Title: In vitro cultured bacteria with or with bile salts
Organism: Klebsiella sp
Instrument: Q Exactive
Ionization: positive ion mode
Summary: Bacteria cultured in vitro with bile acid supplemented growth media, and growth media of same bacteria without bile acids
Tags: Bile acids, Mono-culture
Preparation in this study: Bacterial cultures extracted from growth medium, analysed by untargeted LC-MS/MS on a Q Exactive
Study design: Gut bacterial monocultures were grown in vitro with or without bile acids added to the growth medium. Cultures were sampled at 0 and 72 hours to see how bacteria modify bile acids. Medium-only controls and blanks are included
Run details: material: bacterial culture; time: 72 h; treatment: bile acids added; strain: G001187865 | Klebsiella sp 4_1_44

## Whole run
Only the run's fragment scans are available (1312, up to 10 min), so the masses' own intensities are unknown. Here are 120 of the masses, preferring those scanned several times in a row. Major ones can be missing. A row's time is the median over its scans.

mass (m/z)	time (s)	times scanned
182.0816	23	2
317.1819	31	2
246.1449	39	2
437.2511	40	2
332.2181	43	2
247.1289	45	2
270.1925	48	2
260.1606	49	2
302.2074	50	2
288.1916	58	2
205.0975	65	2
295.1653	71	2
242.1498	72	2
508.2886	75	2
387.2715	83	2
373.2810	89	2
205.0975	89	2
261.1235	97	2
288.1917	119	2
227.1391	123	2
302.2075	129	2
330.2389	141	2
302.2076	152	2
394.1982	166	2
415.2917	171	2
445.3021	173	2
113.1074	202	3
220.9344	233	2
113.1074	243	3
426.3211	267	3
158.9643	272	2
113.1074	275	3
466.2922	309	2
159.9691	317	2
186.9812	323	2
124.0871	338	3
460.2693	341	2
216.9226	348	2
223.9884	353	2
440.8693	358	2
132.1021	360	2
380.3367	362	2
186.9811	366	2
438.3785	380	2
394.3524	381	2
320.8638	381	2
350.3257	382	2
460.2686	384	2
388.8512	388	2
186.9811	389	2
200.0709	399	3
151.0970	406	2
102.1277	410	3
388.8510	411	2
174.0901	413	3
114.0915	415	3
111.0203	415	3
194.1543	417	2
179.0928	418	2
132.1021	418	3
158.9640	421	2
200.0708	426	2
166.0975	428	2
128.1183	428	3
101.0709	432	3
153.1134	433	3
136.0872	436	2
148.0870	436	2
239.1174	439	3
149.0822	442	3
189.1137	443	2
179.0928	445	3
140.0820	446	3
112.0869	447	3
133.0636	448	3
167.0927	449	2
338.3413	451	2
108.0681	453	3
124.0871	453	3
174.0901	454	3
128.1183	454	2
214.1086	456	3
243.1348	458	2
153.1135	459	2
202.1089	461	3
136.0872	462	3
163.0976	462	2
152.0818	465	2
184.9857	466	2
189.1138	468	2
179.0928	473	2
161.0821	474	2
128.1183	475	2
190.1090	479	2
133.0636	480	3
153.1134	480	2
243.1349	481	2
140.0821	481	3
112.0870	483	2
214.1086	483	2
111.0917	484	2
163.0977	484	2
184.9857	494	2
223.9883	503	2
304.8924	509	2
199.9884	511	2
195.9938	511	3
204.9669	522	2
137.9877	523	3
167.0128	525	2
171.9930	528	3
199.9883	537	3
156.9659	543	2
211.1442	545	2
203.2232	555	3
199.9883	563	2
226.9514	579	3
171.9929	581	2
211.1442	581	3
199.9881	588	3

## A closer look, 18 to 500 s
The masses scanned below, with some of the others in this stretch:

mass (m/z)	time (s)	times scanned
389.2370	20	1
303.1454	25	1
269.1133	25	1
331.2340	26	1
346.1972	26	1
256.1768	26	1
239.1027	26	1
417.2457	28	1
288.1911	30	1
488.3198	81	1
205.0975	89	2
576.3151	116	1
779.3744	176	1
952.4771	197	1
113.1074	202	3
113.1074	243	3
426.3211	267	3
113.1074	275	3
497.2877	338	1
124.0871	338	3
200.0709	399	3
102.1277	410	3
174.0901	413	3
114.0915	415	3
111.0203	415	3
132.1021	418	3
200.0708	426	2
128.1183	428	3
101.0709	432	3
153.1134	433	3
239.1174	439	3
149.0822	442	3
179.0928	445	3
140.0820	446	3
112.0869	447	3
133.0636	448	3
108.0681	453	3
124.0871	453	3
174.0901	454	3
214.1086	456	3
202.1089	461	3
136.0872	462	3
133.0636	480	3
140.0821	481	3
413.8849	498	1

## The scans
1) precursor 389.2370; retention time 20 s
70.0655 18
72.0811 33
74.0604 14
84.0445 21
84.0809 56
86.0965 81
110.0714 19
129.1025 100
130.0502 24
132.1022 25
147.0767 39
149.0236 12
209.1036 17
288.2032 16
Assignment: Fragments with one fitting formula: 147.0767 C5H11N2O3+, 129.1025 C6H13N2O+, 86.0965 C5H12N+, 84.0809 C5H10N+, 72.0811 C4H10N+. Often a marker: 86.0965 (leucine or isoleucine immonium), 84.0809 (lysine or pipecolate immonium); isomers are possible. Formula: undetermined. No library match.

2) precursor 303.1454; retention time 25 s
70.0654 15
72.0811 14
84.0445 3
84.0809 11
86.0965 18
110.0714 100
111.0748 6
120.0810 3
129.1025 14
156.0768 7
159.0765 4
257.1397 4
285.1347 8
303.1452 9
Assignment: Fragment formulas: 129.1025 C6H13N2O+, 110.0714 C5H8N3+, 86.0965 C5H12N+, 84.0809 C5H10N+, 72.0811 C4H10N+, 70.0654 C4H8N+. Ion formula C15H19N4O3+; adduct and structure open. (p = 1.00) Likely class: Carboxylic acids and derivatives.

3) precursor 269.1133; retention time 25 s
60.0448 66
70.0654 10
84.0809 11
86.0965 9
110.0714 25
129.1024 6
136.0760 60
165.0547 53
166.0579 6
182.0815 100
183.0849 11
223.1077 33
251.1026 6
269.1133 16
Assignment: [M+H]+ of C12H16N2O5. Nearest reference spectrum Ser-Tyr, NC(CO)C(=O)NC(Cc1ccc(O)cc1)C(=O)O; the fit is partial, so an isomer is as likely. Compound class: Organic acids and derivatives / Carboxylic acids and derivatives.

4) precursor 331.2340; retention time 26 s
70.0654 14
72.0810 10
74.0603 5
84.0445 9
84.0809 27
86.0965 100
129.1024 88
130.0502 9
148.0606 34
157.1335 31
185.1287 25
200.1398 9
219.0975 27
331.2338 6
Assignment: C15H31N4O4+; most likely C15H30N4O4 as [M+H]+. No structure assigned. (p = 0.99) Likely class: Polypeptides.

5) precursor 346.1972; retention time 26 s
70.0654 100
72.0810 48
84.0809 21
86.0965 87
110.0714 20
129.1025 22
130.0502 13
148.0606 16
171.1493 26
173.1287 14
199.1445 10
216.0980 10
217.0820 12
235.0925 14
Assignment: C15H28N3O6+; most likely C15H27N3O6 as [M+H]+. No structure assigned. (p = 1.00)

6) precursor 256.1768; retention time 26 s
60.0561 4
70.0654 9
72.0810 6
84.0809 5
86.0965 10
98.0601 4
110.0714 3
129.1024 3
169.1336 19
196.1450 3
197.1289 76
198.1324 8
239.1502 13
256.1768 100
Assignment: C11H22N5O2+; most likely C11H21N5O2 as [M+H]+. No structure assigned. (p = 0.99). Likely class: Carboxylic acids and derivatives.
Candidates for C11H21N5O2 [M+H]+, with the chance of each:
- CC(C)C1NC(=O)C(CCCNC(=N)N)NC1=O (in silico) (18%)
- other (82%)

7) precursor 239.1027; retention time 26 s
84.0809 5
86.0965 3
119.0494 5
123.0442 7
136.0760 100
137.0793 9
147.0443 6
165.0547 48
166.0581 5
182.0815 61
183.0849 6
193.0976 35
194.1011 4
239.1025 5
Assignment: Level 2: Gly-Tyr | C11H14N2O4 | [M+H]+ | NCC(=O)NC(Cc1ccc(O)cc1)C(=O)O. Class: Organic acids and derivatives / Carboxylic acids and derivatives.

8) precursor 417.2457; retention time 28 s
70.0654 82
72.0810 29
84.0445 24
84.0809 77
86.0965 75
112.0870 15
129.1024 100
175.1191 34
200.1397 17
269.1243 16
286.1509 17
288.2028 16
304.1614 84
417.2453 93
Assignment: C17H33N6O6+; most likely C17H32N6O6 as [M+H]+. No structure assigned. (p = 0.99)

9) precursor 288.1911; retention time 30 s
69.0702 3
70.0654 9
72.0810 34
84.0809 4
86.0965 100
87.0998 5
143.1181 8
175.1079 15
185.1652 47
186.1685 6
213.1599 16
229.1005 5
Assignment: C13H26N3O4+; most likely C13H25N3O4 as [M+H]+. No structure assigned. (p = 0.98). Likely class: Polypeptides.
Candidates for C13H25N3O4 [M+H]+, with the chance of each:
- Ile-Val-Gly, CCC(C)C(N)C(=O)NC(C(=O)NCC(=O)O)C(C)C (43%)
- Val-Ile-Gly, CCC(C)C(NC(=O)C(N)C(C)C)C(=O)NCC(=O)O (4%)
- other (53%)

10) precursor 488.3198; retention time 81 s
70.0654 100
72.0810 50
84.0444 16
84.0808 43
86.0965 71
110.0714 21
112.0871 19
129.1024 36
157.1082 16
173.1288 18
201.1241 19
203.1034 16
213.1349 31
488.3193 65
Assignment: C21H42N7O6+; most likely C21H41N7O6 as [M+H]+. No structure assigned. (p = 0.73)

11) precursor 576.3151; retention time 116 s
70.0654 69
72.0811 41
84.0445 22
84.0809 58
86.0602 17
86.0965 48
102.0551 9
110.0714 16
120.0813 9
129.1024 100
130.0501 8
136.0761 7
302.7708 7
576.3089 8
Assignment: Fragments with one fitting formula: 129.1024 C6H13N2O+, 86.0965 C5H12N+, 84.0809 C5H10N+, 72.0811 C4H10N+, 70.0654 C4H8N+. Often a marker: 86.0965 (leucine or isoleucine immonium), 84.0809 (lysine or pipecolate immonium), 70.0654 (proline immonium); isomers are possible. Formula: undetermined. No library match.

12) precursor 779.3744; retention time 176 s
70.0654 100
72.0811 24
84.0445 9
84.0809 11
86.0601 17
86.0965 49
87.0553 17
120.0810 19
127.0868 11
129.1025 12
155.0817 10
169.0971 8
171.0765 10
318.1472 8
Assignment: Tentative composition C43H51N6O8+. This scan alone may not settle the call. (p = 0.71)

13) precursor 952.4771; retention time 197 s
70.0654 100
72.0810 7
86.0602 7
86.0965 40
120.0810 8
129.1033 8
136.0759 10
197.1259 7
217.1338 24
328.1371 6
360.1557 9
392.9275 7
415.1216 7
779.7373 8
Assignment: Fragments with one fitting formula: 136.0759 C8H10NO+, 120.0810 C8H10N+, 86.0965 C5H12N+, 72.0810 C4H10N+, 70.0654 C4H8N+. Often a marker: 86.0965 (leucine or isoleucine immonium), 70.0654 (proline immonium); isomers are possible. Formula: undetermined. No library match.

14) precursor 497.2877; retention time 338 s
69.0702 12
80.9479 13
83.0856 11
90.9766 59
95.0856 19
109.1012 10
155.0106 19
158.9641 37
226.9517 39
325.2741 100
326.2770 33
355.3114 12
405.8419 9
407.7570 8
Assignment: Peaks explained: 325.2741 C20H37O3+, 155.0106 C3H8O5P+, 95.0856 C7H11+. Probably LPG 17:1, C23H45O9P, as [M+H]+. (p = 0.74)

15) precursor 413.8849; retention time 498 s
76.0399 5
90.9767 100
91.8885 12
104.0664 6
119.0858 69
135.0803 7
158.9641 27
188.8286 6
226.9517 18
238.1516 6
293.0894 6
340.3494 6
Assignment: Likely inorganic or metal-containing ion. (p = 0.80)

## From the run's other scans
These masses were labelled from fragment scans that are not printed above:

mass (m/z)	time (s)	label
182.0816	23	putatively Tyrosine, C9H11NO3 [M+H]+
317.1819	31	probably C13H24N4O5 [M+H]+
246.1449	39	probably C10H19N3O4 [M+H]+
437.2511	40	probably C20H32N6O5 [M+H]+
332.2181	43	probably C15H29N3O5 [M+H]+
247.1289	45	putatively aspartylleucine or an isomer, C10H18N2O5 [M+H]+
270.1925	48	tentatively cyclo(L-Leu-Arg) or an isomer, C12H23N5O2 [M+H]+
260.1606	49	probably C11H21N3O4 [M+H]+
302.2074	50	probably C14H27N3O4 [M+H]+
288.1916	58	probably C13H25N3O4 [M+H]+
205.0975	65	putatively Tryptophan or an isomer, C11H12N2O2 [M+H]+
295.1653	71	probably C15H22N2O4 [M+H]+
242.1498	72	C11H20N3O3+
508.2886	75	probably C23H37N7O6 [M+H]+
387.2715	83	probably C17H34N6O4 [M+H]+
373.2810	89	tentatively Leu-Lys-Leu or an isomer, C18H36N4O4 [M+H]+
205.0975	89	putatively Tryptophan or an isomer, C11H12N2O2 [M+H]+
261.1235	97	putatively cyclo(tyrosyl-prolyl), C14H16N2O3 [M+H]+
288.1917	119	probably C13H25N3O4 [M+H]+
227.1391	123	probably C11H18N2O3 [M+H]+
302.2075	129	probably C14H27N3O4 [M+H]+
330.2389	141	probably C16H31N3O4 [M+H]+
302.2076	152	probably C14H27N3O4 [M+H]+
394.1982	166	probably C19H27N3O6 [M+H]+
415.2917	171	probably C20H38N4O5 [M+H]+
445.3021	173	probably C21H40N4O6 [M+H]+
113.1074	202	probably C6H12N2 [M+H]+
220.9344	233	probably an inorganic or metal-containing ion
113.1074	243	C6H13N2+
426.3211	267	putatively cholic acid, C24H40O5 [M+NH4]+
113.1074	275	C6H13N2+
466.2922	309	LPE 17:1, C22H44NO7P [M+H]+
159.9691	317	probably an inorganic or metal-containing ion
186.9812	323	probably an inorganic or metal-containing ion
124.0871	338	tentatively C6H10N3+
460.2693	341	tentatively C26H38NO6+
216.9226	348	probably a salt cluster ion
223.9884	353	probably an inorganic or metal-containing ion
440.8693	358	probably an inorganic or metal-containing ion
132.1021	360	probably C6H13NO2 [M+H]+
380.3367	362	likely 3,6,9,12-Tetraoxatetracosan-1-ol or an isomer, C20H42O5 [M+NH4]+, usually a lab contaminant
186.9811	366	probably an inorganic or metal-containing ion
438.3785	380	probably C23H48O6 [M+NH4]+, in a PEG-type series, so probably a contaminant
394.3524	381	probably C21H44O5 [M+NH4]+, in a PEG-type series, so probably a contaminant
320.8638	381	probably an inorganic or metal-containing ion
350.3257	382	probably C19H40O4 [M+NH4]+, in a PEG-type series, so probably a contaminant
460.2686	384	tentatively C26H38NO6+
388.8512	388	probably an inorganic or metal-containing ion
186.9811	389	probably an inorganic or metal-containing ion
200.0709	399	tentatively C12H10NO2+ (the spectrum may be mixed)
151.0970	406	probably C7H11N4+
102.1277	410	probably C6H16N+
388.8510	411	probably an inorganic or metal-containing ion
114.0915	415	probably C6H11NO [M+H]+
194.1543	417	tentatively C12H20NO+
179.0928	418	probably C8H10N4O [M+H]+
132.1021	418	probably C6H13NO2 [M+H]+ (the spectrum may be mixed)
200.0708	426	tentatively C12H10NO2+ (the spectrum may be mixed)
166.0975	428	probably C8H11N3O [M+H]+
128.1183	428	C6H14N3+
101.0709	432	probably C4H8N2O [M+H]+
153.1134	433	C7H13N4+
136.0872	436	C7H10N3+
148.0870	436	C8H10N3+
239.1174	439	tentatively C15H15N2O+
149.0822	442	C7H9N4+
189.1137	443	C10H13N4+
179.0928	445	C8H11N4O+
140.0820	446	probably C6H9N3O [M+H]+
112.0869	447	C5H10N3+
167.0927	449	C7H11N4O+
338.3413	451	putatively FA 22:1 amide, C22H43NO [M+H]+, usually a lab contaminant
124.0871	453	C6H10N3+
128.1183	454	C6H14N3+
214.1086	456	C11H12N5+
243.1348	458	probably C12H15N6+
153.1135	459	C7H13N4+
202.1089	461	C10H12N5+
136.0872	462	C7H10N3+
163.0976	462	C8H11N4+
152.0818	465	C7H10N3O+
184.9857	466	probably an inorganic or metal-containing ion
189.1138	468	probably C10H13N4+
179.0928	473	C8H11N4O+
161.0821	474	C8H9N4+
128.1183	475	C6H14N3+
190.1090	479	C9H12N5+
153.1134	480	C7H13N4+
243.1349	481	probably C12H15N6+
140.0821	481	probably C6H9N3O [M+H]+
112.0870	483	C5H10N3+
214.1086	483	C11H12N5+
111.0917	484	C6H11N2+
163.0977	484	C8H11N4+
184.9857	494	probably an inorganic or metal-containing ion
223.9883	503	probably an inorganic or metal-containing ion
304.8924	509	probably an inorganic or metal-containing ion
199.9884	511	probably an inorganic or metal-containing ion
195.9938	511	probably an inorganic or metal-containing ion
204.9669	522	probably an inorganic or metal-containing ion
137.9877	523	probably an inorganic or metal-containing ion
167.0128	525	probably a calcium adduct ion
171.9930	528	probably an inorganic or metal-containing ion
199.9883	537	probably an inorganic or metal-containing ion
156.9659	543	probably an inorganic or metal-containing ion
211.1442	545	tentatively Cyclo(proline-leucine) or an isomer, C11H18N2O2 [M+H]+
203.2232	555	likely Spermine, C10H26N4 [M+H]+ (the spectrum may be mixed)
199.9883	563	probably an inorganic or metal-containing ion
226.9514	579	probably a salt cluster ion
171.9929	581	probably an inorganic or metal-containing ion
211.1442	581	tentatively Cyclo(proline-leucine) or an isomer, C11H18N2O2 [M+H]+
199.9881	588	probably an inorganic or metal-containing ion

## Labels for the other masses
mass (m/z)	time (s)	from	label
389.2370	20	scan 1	unlabelled
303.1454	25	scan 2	C15H19N4O3+
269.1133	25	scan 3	tentatively Ser-Tyr or an isomer, C12H16N2O5 [M+H]+
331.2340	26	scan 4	probably C15H30N4O4 [M+H]+
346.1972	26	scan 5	probably C15H27N3O6 [M+H]+
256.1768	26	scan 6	probably C11H21N5O2 [M+H]+
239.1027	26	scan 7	putatively Gly-Tyr, C11H14N2O4 [M+H]+
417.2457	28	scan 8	probably C17H32N6O6 [M+H]+
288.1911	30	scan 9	probably C13H25N3O4 [M+H]+
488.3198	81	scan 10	probably C21H41N7O6 [M+H]+
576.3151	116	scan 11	unlabelled
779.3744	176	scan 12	tentatively C43H51N6O8+
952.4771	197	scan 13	unlabelled
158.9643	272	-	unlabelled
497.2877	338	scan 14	likely LPG 17:1, C23H45O9P [M+H]+
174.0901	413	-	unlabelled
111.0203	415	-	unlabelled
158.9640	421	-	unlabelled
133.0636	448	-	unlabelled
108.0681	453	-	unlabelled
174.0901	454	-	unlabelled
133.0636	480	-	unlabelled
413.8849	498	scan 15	probably an inorganic or metal-containing ion